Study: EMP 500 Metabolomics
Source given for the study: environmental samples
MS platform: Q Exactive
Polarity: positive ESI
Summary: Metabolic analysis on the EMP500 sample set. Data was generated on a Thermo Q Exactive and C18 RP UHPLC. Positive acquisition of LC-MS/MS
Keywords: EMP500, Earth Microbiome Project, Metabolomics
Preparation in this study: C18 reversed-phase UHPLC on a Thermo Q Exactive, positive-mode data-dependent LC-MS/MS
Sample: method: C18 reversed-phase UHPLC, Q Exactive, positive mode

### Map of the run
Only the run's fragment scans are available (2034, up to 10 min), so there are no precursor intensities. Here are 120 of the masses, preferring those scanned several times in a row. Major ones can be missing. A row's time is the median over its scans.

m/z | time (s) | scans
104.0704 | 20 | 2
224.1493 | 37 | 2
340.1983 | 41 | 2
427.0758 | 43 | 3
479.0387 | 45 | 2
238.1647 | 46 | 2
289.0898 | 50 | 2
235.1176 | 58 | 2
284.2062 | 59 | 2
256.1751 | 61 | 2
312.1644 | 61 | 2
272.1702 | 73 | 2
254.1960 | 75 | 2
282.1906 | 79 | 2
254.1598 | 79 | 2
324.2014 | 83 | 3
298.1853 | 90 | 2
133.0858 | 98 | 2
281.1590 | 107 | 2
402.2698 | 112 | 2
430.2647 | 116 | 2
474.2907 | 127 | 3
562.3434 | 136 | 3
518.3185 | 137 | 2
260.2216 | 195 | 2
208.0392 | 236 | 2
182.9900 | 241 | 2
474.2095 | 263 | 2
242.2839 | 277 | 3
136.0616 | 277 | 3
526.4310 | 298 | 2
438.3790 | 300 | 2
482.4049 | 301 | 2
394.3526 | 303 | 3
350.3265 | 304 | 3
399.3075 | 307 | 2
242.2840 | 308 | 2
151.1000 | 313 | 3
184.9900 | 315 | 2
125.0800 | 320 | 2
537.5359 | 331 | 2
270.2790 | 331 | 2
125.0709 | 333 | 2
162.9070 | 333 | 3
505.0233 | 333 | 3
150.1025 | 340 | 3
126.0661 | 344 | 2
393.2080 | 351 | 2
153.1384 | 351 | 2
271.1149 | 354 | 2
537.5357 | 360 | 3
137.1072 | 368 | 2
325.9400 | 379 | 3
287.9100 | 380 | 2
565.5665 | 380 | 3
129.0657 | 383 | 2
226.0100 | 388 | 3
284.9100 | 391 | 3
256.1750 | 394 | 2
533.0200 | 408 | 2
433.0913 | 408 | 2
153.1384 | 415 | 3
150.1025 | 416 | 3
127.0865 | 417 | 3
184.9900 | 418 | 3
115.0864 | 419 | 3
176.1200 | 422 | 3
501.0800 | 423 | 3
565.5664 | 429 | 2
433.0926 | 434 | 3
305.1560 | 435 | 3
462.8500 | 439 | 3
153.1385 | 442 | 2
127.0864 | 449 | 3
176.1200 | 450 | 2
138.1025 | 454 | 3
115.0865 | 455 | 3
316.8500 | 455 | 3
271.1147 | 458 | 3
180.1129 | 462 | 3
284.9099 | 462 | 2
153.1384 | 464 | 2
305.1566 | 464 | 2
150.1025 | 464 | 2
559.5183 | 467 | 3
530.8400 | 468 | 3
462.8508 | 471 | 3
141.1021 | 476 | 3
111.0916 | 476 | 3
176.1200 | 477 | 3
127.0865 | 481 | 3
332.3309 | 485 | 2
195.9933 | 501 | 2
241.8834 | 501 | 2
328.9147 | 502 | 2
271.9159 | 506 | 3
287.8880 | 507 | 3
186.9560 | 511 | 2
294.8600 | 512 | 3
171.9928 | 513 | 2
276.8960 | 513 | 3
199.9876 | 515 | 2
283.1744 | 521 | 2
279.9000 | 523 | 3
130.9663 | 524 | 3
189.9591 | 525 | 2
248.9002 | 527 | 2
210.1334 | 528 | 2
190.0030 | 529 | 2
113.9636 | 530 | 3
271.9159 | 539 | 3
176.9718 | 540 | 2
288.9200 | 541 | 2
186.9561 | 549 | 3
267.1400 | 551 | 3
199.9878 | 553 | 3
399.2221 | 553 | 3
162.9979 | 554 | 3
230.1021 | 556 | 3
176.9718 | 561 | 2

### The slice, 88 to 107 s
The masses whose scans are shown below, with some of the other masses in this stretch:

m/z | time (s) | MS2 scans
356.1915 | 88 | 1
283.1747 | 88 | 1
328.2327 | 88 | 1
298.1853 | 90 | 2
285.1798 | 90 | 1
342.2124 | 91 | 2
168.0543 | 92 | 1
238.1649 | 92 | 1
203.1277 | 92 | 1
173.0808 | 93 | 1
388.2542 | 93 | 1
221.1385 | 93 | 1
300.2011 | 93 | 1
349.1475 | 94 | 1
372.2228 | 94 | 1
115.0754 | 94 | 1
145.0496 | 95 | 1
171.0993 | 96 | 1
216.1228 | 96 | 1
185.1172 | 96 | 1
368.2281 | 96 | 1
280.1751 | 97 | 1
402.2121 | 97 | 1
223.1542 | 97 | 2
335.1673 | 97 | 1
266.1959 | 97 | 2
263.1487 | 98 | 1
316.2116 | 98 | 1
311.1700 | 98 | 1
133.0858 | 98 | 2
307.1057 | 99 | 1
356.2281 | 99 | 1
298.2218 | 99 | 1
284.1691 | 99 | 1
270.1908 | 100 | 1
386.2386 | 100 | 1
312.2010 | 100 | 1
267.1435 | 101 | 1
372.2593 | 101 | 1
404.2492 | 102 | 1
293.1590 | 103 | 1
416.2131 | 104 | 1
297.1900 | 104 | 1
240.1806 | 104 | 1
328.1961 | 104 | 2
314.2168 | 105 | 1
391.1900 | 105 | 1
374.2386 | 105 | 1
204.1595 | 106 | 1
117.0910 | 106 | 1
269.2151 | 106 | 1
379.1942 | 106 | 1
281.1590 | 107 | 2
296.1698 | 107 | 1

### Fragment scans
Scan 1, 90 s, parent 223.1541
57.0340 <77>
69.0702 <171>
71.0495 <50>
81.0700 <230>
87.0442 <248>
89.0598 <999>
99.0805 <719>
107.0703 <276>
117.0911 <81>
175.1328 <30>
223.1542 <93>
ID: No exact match. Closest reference: 2,2'-(Oxydimethanediyl)bis(2-ethylpropane-1,3-diol), CCC(CO)(CO)COCC(CC)(CO)CO ([M+H]+ 251.1853), shifted by -28.0313 (-C2H4). (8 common, 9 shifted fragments) Ion C10H23O5+, neutral C10H22O5. The link is tentative.
Assigned peaks: 223.1542 C10H23O5+ (precursor); 175.1328 C9H19O3+ loss of CH4O2; 117.0911 C6H13O2+; 107.0703 C4H11O3+; 99.0805 C6H11O+; 89.0598 C4H9O2+; 87.0442 C4H7O2+; 81.0700 C6H9+; 71.0495 C4H7O+; 69.0702 C5H9+; 57.0340 C3H5O+

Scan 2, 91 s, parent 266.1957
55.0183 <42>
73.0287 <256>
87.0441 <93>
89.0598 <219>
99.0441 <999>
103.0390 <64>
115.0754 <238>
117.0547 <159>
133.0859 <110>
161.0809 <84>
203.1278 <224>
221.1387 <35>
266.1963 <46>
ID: Ion formula probably C12H28NO5+. (p = 0.69).
Assigned peaks: 266.1963 C12H28NO5+ (precursor); 203.1278 C10H19O4+; 117.0547 C5H9O3+; 115.0754 C6H11O2+; 103.0390 C4H7O3+; 99.0441 C5H7O2+; 89.0598 C4H9O2+; 87.0441 C4H7O2+; 73.0287 C3H5O2+; 55.0183 C3H3O+

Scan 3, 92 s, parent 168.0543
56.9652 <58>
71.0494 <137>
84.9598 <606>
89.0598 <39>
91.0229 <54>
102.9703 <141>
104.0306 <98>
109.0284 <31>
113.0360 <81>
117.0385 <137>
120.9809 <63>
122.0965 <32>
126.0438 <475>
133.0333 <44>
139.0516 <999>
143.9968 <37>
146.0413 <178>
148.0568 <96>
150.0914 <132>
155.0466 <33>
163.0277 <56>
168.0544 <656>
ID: Likely metal adduct ion. (p = 0.57)

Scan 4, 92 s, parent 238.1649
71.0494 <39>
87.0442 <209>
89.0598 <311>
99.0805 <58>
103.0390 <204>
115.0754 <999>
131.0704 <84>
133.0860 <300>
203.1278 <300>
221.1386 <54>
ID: Likely formula C10H20O5 ([M+NH4]+, ion C10H24NO5+). (p = 0.98). Likely class: Organooxygen compounds.
Structure candidates for C10H20O5 [M+NH4]+, most likely first: 41% 4-[2-[2-(2-hydroxyethoxy)ethoxy]ethoxy]butan-2-one, CC(=O)CCOCCOCCOCCO; 13% 2-[2-[2-(2-ethenoxyethoxy)ethoxy]ethoxy]ethanol, C=COCCOCCOCCOCCO; 46% not listed
Assigned peaks: 221.1386 C10H21O5+ loss of NH3; 203.1278 C10H19O4+ loss of H2O + NH3; 115.0754 C6H11O2+; 103.0390 C4H7O3+; 99.0805 C6H11O+; 89.0598 C4H9O2+; 87.0442 C4H7O2+

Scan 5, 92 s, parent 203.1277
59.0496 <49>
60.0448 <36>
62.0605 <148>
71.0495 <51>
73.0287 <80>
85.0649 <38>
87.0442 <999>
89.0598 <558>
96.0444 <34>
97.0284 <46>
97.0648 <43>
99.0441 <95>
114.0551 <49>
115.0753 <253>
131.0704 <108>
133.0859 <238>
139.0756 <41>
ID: Elutes with scan 4, and the two masses fit one molecule, C10H20O5, as [M+NH4]+ there and [M+H-H2O]+ here. That would make the ion C10H19O4+.
Assigned peaks: 139.0756 C8H11O2+; 131.0704 C6H11O3+ loss of C4H8O; 115.0753 C6H11O2+ loss of C4H8O2; 99.0441 C5H7O2+; 97.0648 C6H9O+; 97.0284 C5H5O2+; 89.0598 C4H9O2+; 87.0442 C4H7O2+; 73.0287 C3H5O2+; 71.0495 C4H7O+; 59.0496 C3H7O+

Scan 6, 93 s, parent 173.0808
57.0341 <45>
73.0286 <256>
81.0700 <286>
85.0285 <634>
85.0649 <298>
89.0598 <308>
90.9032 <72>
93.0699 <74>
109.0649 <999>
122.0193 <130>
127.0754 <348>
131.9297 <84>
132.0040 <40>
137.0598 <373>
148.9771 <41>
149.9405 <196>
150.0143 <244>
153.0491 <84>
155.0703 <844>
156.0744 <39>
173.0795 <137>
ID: Likely formula C8H12O4 ([M+H]+, ion C8H13O4+). (p = 0.83).
Assigned peaks: 173.0795 C8H13O4+ (precursor); 155.0703 C8H11O3+ loss of H2O; 137.0598 C8H9O2+ loss of 2 H2O; 127.0754 C7H11O2+ loss of CH2O2; 109.0649 C7H9O+ loss of CH2O2 + H2O; 93.0699 C7H9+ loss of CH4O4; 89.0598 C4H9O2+ loss of C4H4O2; 85.0649 C5H9O+ loss of C3H4O3; 85.0285 C4H5O2+ loss of C4H8O2; 81.0700 C6H9+ loss of C2H4O4; 73.0286 C3H5O2+; 57.0341 C3H5O+

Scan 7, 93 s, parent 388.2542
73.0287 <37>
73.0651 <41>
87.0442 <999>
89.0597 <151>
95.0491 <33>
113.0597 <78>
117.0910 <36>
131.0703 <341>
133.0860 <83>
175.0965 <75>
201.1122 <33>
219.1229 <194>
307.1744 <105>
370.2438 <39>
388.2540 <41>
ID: [M+NH4]+ of C16H34O9; best candidate, uncertain: Octaethylene glycol, OCCOCCOCCOCCOCCOCCOCCOCCO. (p = 0.66). Likely class: Organooxygen compounds.
Structure candidates for C16H34O9 [M+NH4]+, most likely first: 66% Octaethylene glycol, OCCOCCOCCOCCOCCOCCOCCOCCO; 34% not listed
Assigned peaks: 388.2540 C16H38NO9+ (precursor); 307.1744 C14H27O7+; 175.0965 C8H15O4+; 131.0703 C6H11O3+; 113.0597 C6H9O2+; 89.0597 C4H9O2+; 87.0442 C4H7O2+; 73.0651 C4H9O+

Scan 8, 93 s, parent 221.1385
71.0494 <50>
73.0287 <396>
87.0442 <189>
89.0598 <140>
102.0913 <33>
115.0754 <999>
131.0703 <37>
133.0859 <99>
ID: Comes out with scan 4, and together they fit one molecule, C10H20O5, as [M+NH4]+ there and [M+H]+ here. So this ion is probably C10H21O5+.
Structure candidates for C10H20O5 [M+H]+, most likely first: 46% 4-[2-[2-(2-hydroxyethoxy)ethoxy]ethoxy]butan-2-one, CC(=O)CCOCCOCCOCCO; 9% 2-[2-[2-(2-ethenoxyethoxy)ethoxy]ethoxy]ethanol, C=COCCOCCOCCOCCO; 45% not listed
Assigned peaks: 115.0754 C6H11O2+; 89.0598 C4H9O2+; 87.0442 C4H7O2+; 73.0287 C3H5O2+; 71.0494 C4H7O+

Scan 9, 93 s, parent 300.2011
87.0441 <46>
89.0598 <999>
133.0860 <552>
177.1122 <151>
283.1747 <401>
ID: C12H26O7, seen as [M+NH4]+; assigned to Hexaethylene glycol, OCCOCCOCCOCCOCCOCCO. (p = 0.95). Likely class: Organooxygen compounds.
Structure candidates for C12H26O7 [M+NH4]+, most likely first: 95% Hexaethylene glycol, OCCOCCOCCOCCOCCOCCO; 5% not listed
Assigned peaks: 283.1747 C12H27O7+ loss of NH3; 89.0598 C4H9O2+ (piece *CCOCCO); 87.0441 C4H7O2+

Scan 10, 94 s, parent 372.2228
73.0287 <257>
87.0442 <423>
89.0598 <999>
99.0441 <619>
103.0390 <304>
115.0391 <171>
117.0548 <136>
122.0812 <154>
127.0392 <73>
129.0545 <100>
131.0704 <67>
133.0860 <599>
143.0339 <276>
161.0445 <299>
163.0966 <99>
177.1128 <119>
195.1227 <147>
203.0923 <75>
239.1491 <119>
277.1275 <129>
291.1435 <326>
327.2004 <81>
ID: Ion formula C15H34NO9+; adduct and structure open. (p = 0.91). Likely class: Carboxylic acids and derivatives.
Assigned peaks: 327.2004 C14H31O8+ loss of CH3NO; 291.1435 C13H23O7+; 277.1275 C12H21O7+; 239.1491 C10H23O6+; 203.0923 C9H15O5+; 195.1227 C8H19O5+; 177.1128 C8H17O4+; 163.0966 C7H15O4+; 161.0445 C6H9O5+; 143.0339 C6H7O4+; 131.0704 C6H11O3+; 129.0545 C6H9O3+; 127.0392 C6H7O3+; 117.0548 C5H9O3+; 115.0391 C5H7O3+; 103.0390 C4H7O3+; 99.0441 C5H7O2+; 89.0598 C4H9O2+; 87.0442 C4H7O2+; 73.0287 C3H5O2+

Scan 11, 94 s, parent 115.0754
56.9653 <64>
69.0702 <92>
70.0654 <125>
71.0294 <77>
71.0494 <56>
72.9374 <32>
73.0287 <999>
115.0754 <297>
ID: Precursor loses C3H6 to 73.0287. Low-mass fragments fit 73.0287 C3H5O2+, 71.0494 C4H7O+, 70.0654 C4H8N+, 69.0702 C5H9+. Formula: undetermined. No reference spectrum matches.

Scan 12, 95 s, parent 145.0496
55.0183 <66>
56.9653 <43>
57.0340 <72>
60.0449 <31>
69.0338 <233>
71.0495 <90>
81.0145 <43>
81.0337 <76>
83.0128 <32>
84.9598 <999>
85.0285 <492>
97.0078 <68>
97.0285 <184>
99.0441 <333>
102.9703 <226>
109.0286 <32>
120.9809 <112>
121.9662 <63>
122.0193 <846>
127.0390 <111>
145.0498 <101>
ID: Ion formula probably C6H9O4+. Some main peaks are unassigned, so the spectrum may be mixed.

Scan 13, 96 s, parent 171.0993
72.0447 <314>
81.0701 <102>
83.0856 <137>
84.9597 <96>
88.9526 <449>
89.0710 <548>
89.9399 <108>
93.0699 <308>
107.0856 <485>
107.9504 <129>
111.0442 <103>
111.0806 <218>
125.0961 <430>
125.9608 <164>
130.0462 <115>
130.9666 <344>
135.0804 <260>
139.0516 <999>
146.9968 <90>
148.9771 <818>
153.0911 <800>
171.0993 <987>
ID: Ion formula C7H16NaO3+; adduct and structure open. This ion alone may not settle the call. Some main peaks are unassigned, so the spectrum may be mixed.

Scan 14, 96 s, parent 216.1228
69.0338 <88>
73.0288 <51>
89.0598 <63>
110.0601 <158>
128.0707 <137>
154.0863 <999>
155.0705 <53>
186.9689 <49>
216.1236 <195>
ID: Ion formula C10H18NO4+; adduct and structure open. (p = 0.99).
Assigned peaks: 216.1236 C10H18NO4+ (precursor); 155.0705 C8H11O3+ loss of C2H7NO; 154.0863 C8H12NO2+ loss of C2H6O2; 128.0707 C6H10NO2+ loss of C4H8O2; 110.0601 C6H8NO+; 89.0598 C4H9O2+; 73.0288 C3H5O2+; 69.0338 C4H5O+

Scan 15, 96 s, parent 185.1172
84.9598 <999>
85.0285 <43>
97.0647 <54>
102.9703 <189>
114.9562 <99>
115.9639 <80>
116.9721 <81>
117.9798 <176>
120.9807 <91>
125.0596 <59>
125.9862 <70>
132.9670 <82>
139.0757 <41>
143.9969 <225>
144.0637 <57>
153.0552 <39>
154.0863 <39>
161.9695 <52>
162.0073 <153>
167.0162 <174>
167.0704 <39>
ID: Ion formula C10H17O3+; adduct and structure open. This scan alone may not settle the call. Some main peaks are unassigned, so the spectrum may be mixed.

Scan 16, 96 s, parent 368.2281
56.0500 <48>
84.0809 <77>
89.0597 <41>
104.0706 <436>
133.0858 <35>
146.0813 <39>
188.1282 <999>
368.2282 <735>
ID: Likely formula C17H29N5O4 ([M+H]+, ion C17H30N5O4+). This scan alone may not settle the call. (p = 0.73).
Structure candidates for C17H29N5O4 [M+H]+, most likely first: 9% CCC(C)C(NC(=O)C(Cc1cnc[nH]1)NC(=O)C(N)C(C)C)C(=O)O; 9% CC(C)CC(NC(=O)C(Cc1cnc[nH]1)NC(=O)C(N)C(C)C)C(=O)O; 82% not listed
Assigned peaks: 368.2282 C17H30N5O4+ (precursor); 188.1282 C9H18NO3+; 104.0706 C4H10NO2+; 84.0809 C5H10N+; 56.0500 C3H6N+

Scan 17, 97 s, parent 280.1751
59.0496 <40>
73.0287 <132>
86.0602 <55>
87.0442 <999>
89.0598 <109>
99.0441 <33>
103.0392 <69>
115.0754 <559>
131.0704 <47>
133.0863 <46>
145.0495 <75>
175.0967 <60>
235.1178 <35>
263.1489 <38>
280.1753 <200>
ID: Ion formula C12H26NO6+; adduct and structure open. This ion alone may not settle the call. (p = 0.94).
Assigned peaks: 280.1753 C12H26NO6+ (precursor); 175.0967 C8H15O4+; 145.0495 C6H9O4+; 131.0704 C6H11O3+; 115.0754 C6H11O2+; 103.0392 C4H7O3+; 89.0598 C4H9O2+; 87.0442 C4H7O2+; 86.0602 C4H8NO+; 73.0287 C3H5O2+; 59.0496 C3H7O+

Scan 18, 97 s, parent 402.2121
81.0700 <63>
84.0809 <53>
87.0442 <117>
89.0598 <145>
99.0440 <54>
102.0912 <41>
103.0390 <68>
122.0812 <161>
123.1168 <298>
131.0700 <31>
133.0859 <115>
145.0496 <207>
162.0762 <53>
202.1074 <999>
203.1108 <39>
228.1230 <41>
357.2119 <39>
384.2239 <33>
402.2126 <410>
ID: Likely formula C19H31NO8 ([M+H]+, ion C19H32NO8+). (p = 0.91).
Structure candidates for C19H31NO8 [M+H]+, most likely first: 22% CC1(C)CC(OC(=O)CCC(=O)O)CC(C)(C)N1CCOC(=O)CCC(=O)O (in silico); 78% not listed
Assigned peaks: 402.2126 C19H32NO8+ (precursor); 228.1230 C11H18NO4+; 202.1074 C9H16NO4+; 162.0762 C6H12NO4+; 145.0496 C6H9O4+; 123.1168 C9H15+; 122.0812 C4H12NO3+; 103.0390 C4H7O3+; 102.0912 C5H12NO+; 99.0440 C5H7O2+; 89.0598 C4H9O2+; 87.0442 C4H7O2+; 84.0809 C5H10N+; 81.0700 C6H9+

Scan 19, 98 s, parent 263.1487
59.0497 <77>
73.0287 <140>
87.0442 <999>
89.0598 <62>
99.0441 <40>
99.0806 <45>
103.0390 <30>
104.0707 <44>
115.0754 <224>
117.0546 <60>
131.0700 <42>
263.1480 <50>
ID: Ion formula probably C12H23O6+. (p = 0.85).
Assigned peaks: 263.1480 C12H23O6+ (precursor); 131.0700 C6H11O3+; 117.0546 C5H9O3+; 115.0754 C6H11O2+; 99.0806 C6H11O+; 89.0598 C4H9O2+; 87.0442 C4H7O2+; 73.0287 C3H5O2+; 59.0497 C3H7O+

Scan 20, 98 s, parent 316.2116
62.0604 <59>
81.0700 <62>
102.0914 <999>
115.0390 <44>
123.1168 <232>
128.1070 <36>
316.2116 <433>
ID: Likely formula C16H29NO5 ([M+H]+, ion C16H30NO5+). (p = 0.91). Likely class: Fatty Acyls.
Structure candidates for C16H29NO5 [M+H]+, most likely first: 11% COC(=O)CCC(=O)OCCN1C(C)(C)CC(O)CC1(C)C; 3% CC1(C)CC(OC(=O)CCCC(=O)O)CC(C)(C)N1CCO (in silico); 3% COC(=O)CCC(=O)OC1CC(C)(C)N(CCO)C(C)(C)C1 (in silico); 83% not listed
Assigned peaks: 316.2116 C16H30NO5+ (precursor); 123.1168 C9H15+; 115.0390 C5H7O3+; 102.0914 C5H12NO+; 81.0700 C6H9+; 62.0604 C2H8NO+

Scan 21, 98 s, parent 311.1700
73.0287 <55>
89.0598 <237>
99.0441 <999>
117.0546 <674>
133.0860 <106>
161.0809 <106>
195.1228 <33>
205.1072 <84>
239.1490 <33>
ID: Likely formula C13H26O8 ([M+H]+, ion C13H27O8+). (p = 0.87).
Structure candidates for C13H26O8 [M+H]+, most likely first: 18% O=C(O)CCOCCOCCOCCOCCOCCO; 8% O=C(CCOCCOCCOCCOCCO)OCCO (in silico); 3% O=C(CCOCCOCCOCCO)OCCOCCO (in silico); 71% not listed
Assigned peaks: 205.1072 C9H17O5+; 161.0809 C7H13O4+; 117.0546 C5H9O3+; 99.0441 C5H7O2+; 89.0598 C4H9O2+; 73.0287 C3H5O2+

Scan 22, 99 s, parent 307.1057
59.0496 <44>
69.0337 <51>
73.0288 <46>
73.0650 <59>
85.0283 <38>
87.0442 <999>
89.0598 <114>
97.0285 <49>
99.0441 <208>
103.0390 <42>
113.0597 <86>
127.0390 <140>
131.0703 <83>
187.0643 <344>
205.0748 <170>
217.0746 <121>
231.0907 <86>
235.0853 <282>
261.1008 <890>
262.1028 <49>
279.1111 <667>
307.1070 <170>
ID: Precursor loses CO to 279.1111, CH2O2 to 261.1008. Low-mass fragments fit 131.0703 C6H11O3+, 127.0390 C6H7O3+, 113.0597 C6H9O2+, 99.0441 C5H7O2+, 89.0598 C4H9O2+, 87.0442 C4H7O2+, 73.0650 C4H9O+, 69.0337 C4H5O+. Tentative formulas, best first: C10H19N4O5S+, score 0.15. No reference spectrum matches.

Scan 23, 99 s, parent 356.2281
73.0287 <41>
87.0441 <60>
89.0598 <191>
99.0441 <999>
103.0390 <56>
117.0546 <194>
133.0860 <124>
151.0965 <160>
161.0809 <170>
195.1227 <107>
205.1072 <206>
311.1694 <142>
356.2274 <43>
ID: Likely formula C15H30O8 ([M+NH4]+, ion C15H34NO8+). This scan alone may not settle the call. (p = 0.78).
Structure candidates for C15H30O8 [M+NH4]+, most likely first: 33% COCCOCCOCCOCCOCCOCCC(=O)OC; 3% COCCOCCOCCOCCOCCOCCOCC=O; 64% not listed
Assigned peaks: 356.2274 C15H34NO8+ (precursor); 311.1694 C13H27O8+ loss of C2H7N; 195.1227 C8H19O5+; 161.0809 C7H13O4+; 151.0965 C6H15O4+; 117.0546 C5H9O3+; 103.0390 C4H7O3+; 99.0441 C5H7O2+; 89.0598 C4H9O2+; 87.0441 C4H7O2+; 73.0287 C3H5O2+

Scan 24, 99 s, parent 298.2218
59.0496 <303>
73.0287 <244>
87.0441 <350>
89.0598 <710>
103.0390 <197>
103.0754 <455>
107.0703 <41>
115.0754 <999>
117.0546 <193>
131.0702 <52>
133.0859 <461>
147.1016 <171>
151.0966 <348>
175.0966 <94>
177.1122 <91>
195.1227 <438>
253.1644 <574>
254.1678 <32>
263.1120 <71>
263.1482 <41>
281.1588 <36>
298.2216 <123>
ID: Ion formula probably C13H32NO6+. (p = 0.69).
Structure candidates for C13H28O6 [M+NH4]+, most likely first: 12% 1,1-diethoxy-2-[2-[2-(2-methoxyethoxy)ethoxy]ethoxy]ethane, CCOC(COCCOCCOCCOC)OCC; 88% not listed
Assigned peaks: 298.2216 C13H32NO6+ (precursor); 253.1644 C11H25O6+ loss of C2H7N; 195.1227 C8H19O5+; 151.0966 C6H15O4+; 147.1016 C7H15O3+; 131.0702 C6H11O3+; 117.0546 C5H9O3+; 115.0754 C6H11O2+; 107.0703 C4H11O3+; 103.0754 C5H11O2+; 103.0390 C4H7O3+; 89.0598 C4H9O2+; 87.0441 C4H7O2+; 73.0287 C3H5O2+; 59.0496 C3H7O+

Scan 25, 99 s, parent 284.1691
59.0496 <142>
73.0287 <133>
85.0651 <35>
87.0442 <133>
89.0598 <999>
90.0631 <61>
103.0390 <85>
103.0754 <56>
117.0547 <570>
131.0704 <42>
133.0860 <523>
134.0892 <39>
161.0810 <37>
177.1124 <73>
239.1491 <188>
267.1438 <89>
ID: Likely formula C11H22O7 ([M+NH4]+, ion C11H26NO7+). (p = 0.99).
Structure candidates for C11H22O7 [M+NH4]+, most likely first: 13% O=COCCOCCOCCOCCOCCO (in silico); 6% COC(=O)COCCOCCOCCOCCO; 81% not listed
Assigned peaks: 267.1438 C11H23O7+ loss of NH3; 239.1491 C10H23O6+ loss of CH3NO; 177.1124 C8H17O4+; 131.0704 C6H11O3+; 117.0547 C5H9O3+; 103.0754 C5H11O2+; 103.0390 C4H7O3+; 89.0598 C4H9O2+; 87.0442 C4H7O2+; 73.0287 C3H5O2+; 59.0496 C3H7O+

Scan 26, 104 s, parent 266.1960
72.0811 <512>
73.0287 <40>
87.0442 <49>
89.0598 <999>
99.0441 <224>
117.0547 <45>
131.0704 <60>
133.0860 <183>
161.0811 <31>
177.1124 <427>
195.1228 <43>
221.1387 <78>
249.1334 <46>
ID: Ion formula probably C12H28NO5+. (p = 0.81).
Assigned peaks: 221.1387 C10H21O5+ loss of C2H7N; 195.1228 C8H19O5+ loss of C4H9N; 177.1124 C8H17O4+ loss of C4H11NO; 131.0704 C6H11O3+; 117.0547 C5H9O3+; 99.0441 C5H7O2+; 89.0598 C4H9O2+; 87.0442 C4H7O2+; 73.0287 C3H5O2+; 72.0811 C4H10N+

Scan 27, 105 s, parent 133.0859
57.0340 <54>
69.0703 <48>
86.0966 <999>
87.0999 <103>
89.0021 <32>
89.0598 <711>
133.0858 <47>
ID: Low-mass fragments fit 89.0598 C4H9O2+, 57.0340 C3H5O+. Commonly read as 89.0598 (polyethylene glycol unit), though other structures fit. Formula: undetermined. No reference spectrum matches.

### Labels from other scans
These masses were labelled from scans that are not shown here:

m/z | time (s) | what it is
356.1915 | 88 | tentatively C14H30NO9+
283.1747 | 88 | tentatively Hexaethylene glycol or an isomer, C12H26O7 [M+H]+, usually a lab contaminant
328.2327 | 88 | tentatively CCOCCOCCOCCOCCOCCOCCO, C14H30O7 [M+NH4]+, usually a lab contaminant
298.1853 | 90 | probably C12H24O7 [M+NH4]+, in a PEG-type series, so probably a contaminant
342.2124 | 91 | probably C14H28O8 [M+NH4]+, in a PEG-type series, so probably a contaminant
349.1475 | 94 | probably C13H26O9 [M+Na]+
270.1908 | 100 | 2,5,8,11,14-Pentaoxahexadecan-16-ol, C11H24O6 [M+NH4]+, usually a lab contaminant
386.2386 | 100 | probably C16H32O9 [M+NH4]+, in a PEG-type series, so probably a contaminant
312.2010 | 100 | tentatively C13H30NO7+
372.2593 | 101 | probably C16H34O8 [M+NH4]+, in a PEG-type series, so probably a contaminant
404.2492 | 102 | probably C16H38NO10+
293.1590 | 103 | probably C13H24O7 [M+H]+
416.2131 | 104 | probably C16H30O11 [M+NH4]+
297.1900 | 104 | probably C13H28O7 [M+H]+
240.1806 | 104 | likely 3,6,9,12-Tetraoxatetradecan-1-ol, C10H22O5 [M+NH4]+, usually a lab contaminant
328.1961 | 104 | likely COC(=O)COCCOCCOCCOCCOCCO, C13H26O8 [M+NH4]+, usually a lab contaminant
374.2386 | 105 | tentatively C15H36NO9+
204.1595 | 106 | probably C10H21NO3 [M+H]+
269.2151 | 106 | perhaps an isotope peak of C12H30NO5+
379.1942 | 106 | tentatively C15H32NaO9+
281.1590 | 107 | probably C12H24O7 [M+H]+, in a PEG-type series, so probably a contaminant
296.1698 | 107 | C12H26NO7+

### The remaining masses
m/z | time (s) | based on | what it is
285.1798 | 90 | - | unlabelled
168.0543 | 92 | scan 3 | probably a metal adduct ion
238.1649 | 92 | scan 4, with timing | probably [M+NH4]+ of the molecule that gives 221.1385 (C10H20O5)
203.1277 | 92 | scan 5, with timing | probably [M+H-H2O]+ of the molecule that gives 221.1385 (C10H20O5)
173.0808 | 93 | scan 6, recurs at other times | probably C8H12O4 [M+H]+ (perhaps background, or a peak's tail)
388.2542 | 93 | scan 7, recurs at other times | tentatively Octaethylene glycol, C16H34O9 [M+NH4]+, usually a lab contaminant (perhaps background, or a peak's tail)
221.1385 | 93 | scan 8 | probably C10H20O5 [M+H]+
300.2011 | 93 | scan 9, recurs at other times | Hexaethylene glycol, C12H26O7 [M+NH4]+, usually a lab contaminant (perhaps background, or a peak's tail)
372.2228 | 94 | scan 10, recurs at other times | C15H34NO9+ (perhaps background, or a peak's tail)
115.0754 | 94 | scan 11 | unlabelled
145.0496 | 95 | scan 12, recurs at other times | tentatively C6H9O4+ (the spectrum may be mixed) (perhaps background, or a peak's tail)
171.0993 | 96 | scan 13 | probably C7H16NaO3+ (the spectrum may be mixed)
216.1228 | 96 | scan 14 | C10H18NO4+
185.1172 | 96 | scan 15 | probably C10H17O3+ (the spectrum may be mixed)
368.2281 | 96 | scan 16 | probably C17H29N5O4 [M+H]+
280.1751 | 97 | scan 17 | probably C12H26NO6+
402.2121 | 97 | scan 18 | probably C19H31NO8 [M+H]+
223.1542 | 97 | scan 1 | probably C10H22O5 [M+H]+, in a PEG-type series, so probably a contaminant
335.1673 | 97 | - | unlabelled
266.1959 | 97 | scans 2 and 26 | tentatively C12H28NO5+
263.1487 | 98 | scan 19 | tentatively C12H23O6+
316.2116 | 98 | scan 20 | probably C16H29NO5 [M+H]+
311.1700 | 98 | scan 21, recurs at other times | probably C13H26O8 [M+H]+ (perhaps background, or a peak's tail)
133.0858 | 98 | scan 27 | unlabelled
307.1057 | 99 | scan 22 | unlabelled
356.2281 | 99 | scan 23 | probably C15H30O8 [M+NH4]+
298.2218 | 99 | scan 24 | tentatively C13H32NO6+
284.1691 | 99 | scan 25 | probably C11H22O7 [M+NH4]+
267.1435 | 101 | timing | probably [M+H]+ of the molecule that gives 284.1691 (C11H22O7)
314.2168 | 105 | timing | probably [M+NH4]+ of the molecule that gives 297.1900 (C13H28O7)
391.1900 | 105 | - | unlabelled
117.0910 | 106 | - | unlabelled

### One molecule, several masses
- At 93 s, 3 masses probably come from one molecule, C10H20O5: 221.1385 [M+H]+, 238.1649 [M+NH4]+ and 203.1277 [M+H-H2O]+.
- At 99 s, 2 masses probably come from one molecule, C11H22O7: 284.1691 [M+NH4]+ and 267.1435 [M+H]+.
- At 104 s, 2 masses probably come from one molecule, C13H28O7: 297.1900 [M+H]+ and 314.2168 [M+NH4]+.